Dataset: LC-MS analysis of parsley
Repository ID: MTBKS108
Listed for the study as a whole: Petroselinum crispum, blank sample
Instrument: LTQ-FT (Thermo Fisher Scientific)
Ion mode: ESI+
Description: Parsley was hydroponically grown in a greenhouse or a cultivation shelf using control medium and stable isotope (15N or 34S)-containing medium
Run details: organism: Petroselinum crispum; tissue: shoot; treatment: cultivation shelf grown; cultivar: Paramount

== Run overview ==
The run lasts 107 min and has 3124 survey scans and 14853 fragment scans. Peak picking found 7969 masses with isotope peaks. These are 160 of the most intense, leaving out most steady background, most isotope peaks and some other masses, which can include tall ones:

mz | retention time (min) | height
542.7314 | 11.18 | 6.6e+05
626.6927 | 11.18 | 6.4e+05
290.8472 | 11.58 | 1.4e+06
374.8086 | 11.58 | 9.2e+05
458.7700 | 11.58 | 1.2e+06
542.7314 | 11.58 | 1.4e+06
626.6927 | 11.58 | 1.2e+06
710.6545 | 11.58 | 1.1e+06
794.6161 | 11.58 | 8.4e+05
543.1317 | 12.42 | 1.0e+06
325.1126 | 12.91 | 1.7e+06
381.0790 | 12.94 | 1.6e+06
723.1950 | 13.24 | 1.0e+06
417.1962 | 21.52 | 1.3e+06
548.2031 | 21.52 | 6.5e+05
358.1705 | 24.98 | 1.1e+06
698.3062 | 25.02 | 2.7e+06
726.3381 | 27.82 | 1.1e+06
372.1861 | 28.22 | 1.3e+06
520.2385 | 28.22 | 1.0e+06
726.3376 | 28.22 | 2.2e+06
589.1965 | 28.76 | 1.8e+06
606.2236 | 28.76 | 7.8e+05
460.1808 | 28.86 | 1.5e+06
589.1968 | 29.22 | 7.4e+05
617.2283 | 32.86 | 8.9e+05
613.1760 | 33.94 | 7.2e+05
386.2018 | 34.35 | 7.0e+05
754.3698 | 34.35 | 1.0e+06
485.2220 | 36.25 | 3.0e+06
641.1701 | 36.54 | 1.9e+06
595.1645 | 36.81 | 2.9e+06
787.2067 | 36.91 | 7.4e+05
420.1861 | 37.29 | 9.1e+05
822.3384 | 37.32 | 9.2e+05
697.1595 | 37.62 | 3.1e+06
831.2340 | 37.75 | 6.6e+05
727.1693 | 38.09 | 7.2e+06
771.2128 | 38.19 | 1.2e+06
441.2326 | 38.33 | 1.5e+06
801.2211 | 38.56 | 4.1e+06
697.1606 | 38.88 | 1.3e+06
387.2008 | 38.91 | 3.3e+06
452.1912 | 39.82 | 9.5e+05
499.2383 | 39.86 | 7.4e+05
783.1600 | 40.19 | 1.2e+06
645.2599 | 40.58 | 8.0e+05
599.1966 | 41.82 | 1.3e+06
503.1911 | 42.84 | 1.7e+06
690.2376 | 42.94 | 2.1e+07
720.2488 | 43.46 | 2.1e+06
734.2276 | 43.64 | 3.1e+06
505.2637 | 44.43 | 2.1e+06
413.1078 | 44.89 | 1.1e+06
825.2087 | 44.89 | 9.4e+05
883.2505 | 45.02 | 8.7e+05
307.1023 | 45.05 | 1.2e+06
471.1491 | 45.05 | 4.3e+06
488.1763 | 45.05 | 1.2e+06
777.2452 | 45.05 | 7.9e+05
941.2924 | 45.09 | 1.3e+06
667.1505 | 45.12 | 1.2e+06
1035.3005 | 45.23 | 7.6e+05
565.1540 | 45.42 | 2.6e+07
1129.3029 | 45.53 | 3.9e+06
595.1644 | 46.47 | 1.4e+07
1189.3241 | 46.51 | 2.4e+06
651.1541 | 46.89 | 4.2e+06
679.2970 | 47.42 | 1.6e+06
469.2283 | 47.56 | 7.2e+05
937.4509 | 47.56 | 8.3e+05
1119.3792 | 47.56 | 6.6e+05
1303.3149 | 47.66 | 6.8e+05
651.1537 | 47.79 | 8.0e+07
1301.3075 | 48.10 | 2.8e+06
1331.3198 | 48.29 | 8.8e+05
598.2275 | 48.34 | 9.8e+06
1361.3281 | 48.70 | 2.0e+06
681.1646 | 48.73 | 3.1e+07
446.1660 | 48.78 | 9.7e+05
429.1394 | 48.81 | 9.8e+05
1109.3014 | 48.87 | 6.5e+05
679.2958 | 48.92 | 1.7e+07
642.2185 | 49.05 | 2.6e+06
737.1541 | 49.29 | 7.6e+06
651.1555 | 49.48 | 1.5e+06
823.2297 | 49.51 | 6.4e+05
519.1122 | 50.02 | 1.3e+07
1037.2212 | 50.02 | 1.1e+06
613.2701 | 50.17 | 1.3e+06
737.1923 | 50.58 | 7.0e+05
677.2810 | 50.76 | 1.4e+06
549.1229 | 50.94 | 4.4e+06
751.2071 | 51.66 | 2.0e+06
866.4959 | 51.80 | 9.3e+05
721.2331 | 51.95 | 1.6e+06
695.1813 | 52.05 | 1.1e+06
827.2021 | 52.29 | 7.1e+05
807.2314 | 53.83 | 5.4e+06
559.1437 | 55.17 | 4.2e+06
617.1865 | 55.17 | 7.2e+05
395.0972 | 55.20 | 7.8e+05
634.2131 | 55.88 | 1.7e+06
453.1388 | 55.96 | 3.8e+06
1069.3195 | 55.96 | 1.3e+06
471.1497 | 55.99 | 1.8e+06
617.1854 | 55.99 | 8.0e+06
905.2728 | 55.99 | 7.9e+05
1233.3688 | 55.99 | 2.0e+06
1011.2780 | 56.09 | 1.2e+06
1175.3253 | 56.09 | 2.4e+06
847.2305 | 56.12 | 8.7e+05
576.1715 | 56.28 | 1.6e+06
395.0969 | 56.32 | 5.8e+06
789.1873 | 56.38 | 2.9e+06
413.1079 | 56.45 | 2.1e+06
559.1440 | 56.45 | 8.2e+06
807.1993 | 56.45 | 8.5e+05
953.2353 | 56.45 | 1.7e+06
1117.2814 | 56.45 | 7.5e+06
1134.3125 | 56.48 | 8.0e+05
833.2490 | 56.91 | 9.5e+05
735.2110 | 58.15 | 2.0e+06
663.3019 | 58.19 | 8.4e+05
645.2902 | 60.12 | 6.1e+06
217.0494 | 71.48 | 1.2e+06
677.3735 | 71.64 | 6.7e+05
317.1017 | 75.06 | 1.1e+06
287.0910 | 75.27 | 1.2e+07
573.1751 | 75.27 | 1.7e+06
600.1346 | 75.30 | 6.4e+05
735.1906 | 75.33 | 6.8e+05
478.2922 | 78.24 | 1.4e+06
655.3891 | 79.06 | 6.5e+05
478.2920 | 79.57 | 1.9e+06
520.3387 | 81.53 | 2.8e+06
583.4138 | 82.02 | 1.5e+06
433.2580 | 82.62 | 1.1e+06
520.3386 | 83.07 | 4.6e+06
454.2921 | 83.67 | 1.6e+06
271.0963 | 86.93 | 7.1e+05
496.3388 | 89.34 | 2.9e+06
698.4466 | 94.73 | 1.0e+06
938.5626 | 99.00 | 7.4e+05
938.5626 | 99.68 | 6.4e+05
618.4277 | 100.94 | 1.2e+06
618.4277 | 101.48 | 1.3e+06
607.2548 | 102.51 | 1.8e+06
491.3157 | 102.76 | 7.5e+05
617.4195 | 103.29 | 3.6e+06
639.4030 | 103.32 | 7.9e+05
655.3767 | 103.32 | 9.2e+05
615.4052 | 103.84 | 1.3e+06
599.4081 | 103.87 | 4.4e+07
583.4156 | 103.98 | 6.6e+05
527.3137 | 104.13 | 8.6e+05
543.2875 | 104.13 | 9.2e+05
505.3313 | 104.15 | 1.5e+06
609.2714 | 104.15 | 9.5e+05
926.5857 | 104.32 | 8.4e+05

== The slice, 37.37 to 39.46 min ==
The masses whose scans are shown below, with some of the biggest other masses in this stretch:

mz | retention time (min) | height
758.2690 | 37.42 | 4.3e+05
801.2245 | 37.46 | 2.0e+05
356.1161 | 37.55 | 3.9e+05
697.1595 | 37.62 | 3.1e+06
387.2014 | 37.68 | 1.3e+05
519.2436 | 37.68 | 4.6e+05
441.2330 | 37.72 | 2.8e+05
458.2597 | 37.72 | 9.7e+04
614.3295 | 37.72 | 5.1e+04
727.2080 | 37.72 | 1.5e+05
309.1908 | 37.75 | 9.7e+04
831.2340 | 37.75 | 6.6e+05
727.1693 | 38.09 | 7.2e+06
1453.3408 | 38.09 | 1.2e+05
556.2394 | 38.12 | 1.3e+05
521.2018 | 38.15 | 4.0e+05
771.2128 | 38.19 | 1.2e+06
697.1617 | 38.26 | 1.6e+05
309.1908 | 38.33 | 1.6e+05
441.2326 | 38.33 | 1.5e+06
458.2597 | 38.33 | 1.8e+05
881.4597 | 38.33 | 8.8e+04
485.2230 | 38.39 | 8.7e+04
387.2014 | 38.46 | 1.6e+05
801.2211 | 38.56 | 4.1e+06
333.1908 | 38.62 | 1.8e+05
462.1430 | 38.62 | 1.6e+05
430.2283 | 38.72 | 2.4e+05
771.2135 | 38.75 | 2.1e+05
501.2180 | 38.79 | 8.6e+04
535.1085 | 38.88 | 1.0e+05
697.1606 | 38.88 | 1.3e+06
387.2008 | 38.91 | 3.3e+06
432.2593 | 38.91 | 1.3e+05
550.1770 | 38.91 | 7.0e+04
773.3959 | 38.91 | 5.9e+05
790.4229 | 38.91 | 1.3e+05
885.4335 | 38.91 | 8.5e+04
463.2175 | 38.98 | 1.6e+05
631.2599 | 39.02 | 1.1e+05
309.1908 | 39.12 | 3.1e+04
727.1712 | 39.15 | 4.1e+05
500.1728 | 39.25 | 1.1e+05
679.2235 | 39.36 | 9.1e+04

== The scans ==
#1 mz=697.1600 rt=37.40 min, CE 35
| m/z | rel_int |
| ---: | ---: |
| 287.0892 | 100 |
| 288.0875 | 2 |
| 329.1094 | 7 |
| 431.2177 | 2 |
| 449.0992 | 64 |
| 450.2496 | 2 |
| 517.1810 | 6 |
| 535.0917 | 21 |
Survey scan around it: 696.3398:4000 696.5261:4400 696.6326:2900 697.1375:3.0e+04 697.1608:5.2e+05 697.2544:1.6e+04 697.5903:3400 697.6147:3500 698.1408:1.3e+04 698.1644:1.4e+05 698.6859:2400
Candidate ion formulas, none certain: C22H39N2O19P2+ 0.28. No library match.

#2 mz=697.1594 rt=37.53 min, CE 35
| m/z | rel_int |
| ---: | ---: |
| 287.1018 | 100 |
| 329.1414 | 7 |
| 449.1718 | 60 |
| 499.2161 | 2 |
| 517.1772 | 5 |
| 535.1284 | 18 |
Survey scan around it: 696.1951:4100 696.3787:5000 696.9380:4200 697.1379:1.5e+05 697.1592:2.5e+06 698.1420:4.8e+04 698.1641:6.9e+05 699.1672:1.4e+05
Ion formula probably C30H33O19+. A better scan would help confirm this. Some main peaks are unassigned, so the spectrum may be mixed.

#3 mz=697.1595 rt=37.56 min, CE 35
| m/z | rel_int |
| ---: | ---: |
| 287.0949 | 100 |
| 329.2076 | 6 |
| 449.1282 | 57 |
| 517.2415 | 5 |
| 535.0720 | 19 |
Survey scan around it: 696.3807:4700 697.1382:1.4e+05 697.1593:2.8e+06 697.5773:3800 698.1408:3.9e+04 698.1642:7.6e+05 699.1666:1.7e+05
Ion formula probably C30H33O19+. A better scan would help confirm this.

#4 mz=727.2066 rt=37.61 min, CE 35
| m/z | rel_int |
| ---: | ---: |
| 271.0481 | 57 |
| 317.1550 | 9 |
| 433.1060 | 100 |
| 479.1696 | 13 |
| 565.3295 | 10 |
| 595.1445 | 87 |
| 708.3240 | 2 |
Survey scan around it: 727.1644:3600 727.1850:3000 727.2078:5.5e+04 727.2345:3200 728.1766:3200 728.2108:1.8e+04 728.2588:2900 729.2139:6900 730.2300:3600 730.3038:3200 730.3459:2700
Ion formula probably C32H39O19+.

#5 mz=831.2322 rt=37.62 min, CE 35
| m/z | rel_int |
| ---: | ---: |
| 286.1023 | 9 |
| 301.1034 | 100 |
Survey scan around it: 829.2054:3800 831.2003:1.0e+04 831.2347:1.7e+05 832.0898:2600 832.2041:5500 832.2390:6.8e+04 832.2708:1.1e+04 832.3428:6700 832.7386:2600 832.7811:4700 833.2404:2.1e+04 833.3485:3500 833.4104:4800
Ion formula probably C39H43O20+. A better scan would help confirm this.

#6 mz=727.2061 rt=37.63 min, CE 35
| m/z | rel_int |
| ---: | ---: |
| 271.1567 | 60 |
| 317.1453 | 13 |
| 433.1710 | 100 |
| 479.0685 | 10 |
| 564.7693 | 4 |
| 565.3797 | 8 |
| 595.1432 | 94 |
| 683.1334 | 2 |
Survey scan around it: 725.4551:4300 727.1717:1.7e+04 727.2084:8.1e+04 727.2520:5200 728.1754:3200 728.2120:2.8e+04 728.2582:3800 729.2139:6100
Candidate ion formulas, none certain: C24H43N2O21S+ 0.10. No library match.

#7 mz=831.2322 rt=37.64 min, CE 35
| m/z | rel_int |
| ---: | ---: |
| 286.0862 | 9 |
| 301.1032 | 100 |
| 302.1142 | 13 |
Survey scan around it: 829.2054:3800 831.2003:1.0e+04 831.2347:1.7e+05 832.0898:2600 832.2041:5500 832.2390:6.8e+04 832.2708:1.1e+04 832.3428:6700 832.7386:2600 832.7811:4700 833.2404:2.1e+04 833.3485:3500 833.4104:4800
Ion formula probably C39H43O20+. A better scan would help confirm this.

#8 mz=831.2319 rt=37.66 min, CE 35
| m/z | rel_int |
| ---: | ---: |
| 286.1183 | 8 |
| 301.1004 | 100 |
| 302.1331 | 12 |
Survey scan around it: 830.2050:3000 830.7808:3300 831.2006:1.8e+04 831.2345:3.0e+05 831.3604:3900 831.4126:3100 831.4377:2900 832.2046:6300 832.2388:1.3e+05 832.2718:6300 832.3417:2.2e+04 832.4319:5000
Ion formula probably C39H43O20+. A better scan would help confirm this.
Structure candidates for C39H43O20 [M]+, most likely first: Alatanin 2, COc1cc(-c2[o+]c3cc(O)cc(O)c3cc2OC2OC(COC3OC(CO)C(O)C(O)C3O)C(OC(=O)C=Cc3cc(OC)c(O)c(OC)c3)C(O)C2O)ccc1O 0.17; not listed 0.83

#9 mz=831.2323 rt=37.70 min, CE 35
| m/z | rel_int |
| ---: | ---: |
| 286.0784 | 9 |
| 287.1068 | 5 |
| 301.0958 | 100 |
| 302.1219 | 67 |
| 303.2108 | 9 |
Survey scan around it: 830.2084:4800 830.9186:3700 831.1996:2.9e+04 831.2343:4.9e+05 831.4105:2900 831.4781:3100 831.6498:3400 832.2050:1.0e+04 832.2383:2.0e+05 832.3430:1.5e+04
Ion formula probably C39H43O20+. A better scan would help confirm this. Some main peaks are unassigned, so the spectrum may be mixed.

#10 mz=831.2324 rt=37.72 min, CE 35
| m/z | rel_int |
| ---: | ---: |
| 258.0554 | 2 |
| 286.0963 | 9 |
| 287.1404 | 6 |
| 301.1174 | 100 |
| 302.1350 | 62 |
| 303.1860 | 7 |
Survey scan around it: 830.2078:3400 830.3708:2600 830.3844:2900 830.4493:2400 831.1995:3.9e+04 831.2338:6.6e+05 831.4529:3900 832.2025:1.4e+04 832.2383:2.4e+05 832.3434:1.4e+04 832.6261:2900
Ion formula probably C39H43O20+. A better scan would help confirm this. Some main peaks are unassigned, so the spectrum may be mixed.

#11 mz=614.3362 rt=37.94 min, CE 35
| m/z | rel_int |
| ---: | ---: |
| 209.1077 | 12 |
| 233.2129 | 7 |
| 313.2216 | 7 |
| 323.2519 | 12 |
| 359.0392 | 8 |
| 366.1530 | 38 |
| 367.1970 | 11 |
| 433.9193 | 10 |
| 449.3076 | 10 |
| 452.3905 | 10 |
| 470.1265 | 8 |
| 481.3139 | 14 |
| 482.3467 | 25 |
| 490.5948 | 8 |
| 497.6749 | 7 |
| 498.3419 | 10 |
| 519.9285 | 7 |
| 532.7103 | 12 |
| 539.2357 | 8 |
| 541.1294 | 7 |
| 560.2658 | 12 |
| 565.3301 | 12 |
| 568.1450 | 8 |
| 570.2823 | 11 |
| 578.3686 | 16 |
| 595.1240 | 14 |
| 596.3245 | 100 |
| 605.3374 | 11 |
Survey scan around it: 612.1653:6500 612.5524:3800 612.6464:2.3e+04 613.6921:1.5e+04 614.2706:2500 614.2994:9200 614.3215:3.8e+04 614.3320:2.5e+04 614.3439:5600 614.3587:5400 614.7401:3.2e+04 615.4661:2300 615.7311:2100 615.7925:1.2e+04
Mass differences fit H2O to 596.3245. No confident formula. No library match. The spectrum may be mixed.

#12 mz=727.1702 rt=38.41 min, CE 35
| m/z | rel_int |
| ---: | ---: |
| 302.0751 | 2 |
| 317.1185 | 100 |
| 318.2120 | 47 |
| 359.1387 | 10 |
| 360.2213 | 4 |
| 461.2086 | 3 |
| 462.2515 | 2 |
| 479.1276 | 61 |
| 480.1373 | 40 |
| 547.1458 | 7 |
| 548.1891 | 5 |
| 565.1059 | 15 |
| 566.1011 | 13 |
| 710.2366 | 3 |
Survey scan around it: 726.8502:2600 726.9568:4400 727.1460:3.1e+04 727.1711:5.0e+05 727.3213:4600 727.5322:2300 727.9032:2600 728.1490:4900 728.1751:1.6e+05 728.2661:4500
Candidate ion formulas, none certain: C25H36N4O19P+ 0.10. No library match.

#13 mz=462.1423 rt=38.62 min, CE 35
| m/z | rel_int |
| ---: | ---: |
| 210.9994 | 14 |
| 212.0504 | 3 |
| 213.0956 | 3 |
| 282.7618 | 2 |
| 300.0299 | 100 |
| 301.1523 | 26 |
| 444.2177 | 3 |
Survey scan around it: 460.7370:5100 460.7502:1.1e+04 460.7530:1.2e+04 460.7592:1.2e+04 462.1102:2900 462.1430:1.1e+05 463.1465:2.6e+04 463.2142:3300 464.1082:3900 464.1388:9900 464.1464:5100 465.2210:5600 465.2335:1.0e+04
Candidate ion formulas, none certain: C21H25N3O7P+ 0.23. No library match.

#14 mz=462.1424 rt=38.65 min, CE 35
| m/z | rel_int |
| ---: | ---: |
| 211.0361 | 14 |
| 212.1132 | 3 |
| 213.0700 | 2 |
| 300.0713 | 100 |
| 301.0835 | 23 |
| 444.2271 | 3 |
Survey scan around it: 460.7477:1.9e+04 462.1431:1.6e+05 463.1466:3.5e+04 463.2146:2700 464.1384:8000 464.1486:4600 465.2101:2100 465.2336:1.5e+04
Candidate ion formulas, none certain: C21H25N3O7P+ 0.26. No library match.

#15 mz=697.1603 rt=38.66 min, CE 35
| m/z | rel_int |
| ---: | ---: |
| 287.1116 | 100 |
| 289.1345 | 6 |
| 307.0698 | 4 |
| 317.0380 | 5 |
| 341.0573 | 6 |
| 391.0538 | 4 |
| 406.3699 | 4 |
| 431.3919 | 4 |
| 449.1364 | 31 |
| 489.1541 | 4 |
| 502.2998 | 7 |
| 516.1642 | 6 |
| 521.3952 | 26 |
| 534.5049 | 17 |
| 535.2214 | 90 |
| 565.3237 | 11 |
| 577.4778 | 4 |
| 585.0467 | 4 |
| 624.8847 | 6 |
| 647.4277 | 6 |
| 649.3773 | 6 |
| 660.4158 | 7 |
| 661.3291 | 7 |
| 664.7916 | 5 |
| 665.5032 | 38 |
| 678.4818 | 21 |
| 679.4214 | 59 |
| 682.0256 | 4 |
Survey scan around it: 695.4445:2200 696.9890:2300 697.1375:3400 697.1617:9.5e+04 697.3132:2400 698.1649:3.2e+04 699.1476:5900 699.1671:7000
Ion formula probably C30H33O19+. Some main peaks are unassigned, so the spectrum may be mixed.

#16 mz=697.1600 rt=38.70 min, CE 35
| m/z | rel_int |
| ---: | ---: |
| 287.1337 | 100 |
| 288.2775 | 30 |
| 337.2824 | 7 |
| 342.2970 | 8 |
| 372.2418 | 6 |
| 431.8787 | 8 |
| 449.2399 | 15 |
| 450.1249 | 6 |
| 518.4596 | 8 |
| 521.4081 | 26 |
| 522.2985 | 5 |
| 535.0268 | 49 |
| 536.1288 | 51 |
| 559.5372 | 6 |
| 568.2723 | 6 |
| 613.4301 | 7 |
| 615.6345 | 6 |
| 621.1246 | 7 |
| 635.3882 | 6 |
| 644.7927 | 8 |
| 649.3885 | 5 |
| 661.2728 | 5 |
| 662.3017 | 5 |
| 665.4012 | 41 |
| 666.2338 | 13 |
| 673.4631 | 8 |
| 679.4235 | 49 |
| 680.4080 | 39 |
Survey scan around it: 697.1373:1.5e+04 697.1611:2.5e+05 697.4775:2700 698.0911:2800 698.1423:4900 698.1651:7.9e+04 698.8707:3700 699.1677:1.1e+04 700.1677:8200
Ion formula probably C30H33O19+. Some main peaks are unassigned, so the spectrum may be mixed.

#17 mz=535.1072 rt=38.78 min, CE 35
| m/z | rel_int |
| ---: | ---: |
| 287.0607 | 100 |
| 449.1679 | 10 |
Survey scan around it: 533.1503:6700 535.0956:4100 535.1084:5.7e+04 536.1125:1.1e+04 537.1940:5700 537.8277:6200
Ion formula probably C24H23O14+.
Structure candidates, most likely first: Luteolin 7-O-(6''-malonylglucoside), O=C(O)CC(=O)OCC1OC(Oc2cc(O)c3c(=O)cc(-c4ccc(O)c(O)c4)oc3c2)C(O)C(O)C1O as [M+H]+ 0.18; O=C(O)CC(=O)OCC1OC(Oc2cc3c(O)cc(O)cc3[o+]c2-c2ccc(O)c(O)c2)C(O)C(O)C1O as [M]+ 0.09; not listed 0.73

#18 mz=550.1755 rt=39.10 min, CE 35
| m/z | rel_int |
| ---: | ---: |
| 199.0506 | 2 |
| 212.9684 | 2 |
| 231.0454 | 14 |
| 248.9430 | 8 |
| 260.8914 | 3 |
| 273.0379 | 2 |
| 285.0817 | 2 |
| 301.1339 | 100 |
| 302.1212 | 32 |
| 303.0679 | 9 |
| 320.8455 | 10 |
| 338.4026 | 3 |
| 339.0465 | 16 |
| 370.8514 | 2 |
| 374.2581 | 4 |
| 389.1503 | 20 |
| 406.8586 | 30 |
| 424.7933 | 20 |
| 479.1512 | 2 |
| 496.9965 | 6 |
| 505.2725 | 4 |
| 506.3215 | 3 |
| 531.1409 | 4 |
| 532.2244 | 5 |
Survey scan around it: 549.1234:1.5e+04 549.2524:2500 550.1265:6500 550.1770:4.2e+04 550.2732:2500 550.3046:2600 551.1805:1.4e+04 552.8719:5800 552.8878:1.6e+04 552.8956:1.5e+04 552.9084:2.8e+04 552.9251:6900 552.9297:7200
No confident formula. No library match.

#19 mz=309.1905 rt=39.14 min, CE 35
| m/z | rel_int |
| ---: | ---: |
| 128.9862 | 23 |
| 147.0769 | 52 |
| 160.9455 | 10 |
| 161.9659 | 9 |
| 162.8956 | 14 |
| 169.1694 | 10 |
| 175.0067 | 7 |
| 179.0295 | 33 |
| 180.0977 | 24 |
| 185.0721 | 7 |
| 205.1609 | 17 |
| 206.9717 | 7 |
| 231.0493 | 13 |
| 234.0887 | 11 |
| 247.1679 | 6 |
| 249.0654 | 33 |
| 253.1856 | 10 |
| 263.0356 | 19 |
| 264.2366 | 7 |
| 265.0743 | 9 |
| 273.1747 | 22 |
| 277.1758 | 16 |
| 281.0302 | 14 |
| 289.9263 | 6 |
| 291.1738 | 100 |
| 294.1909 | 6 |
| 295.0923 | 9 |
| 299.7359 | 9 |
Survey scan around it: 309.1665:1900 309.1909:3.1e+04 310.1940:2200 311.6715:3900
Low-mass fragments fit 169.1694 C10H21N2+, 147.0769 C5H11N2O3+. No confident formula. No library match.

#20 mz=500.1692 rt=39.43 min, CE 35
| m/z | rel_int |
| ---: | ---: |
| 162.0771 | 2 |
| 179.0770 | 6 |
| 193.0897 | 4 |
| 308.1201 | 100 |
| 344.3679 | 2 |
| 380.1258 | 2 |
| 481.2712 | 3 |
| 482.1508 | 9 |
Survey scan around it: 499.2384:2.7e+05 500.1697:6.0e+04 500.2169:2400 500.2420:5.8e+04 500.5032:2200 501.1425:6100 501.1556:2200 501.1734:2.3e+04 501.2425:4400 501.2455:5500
Candidate ion formulas, none certain: C21H30N3O9S+ 0.28. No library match. The spectrum may be mixed.

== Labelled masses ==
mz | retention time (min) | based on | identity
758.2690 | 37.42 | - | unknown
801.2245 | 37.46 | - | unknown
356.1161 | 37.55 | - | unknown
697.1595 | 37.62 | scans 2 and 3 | tentatively C30H33O19+ (the spectrum may be mixed)
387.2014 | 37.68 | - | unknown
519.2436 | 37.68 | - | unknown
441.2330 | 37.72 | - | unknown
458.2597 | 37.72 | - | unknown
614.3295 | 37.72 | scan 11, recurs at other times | unknown (perhaps background, or a peak's tail)
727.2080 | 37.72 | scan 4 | tentatively C32H39O19+
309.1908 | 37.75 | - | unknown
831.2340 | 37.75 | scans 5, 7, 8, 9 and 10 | tentatively C39H43O20+
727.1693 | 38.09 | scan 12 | unknown
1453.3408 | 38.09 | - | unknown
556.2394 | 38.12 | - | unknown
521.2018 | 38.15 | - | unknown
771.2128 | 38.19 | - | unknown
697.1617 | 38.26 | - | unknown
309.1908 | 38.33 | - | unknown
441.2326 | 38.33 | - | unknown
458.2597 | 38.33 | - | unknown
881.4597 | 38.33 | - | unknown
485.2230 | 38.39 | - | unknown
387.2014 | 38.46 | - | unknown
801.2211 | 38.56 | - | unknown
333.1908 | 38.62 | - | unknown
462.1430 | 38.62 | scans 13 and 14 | unknown
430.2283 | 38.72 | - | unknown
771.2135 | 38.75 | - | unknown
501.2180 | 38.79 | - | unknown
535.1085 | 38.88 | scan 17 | tentatively C24H23O14+
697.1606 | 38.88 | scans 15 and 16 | tentatively C30H33O19+ (the spectrum may be mixed)
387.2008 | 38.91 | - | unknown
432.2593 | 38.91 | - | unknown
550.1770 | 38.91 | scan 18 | unknown
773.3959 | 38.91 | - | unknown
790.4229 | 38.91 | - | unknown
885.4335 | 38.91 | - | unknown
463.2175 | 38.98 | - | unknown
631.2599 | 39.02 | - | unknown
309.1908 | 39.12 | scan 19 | unknown
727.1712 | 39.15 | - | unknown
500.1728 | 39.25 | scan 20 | unknown
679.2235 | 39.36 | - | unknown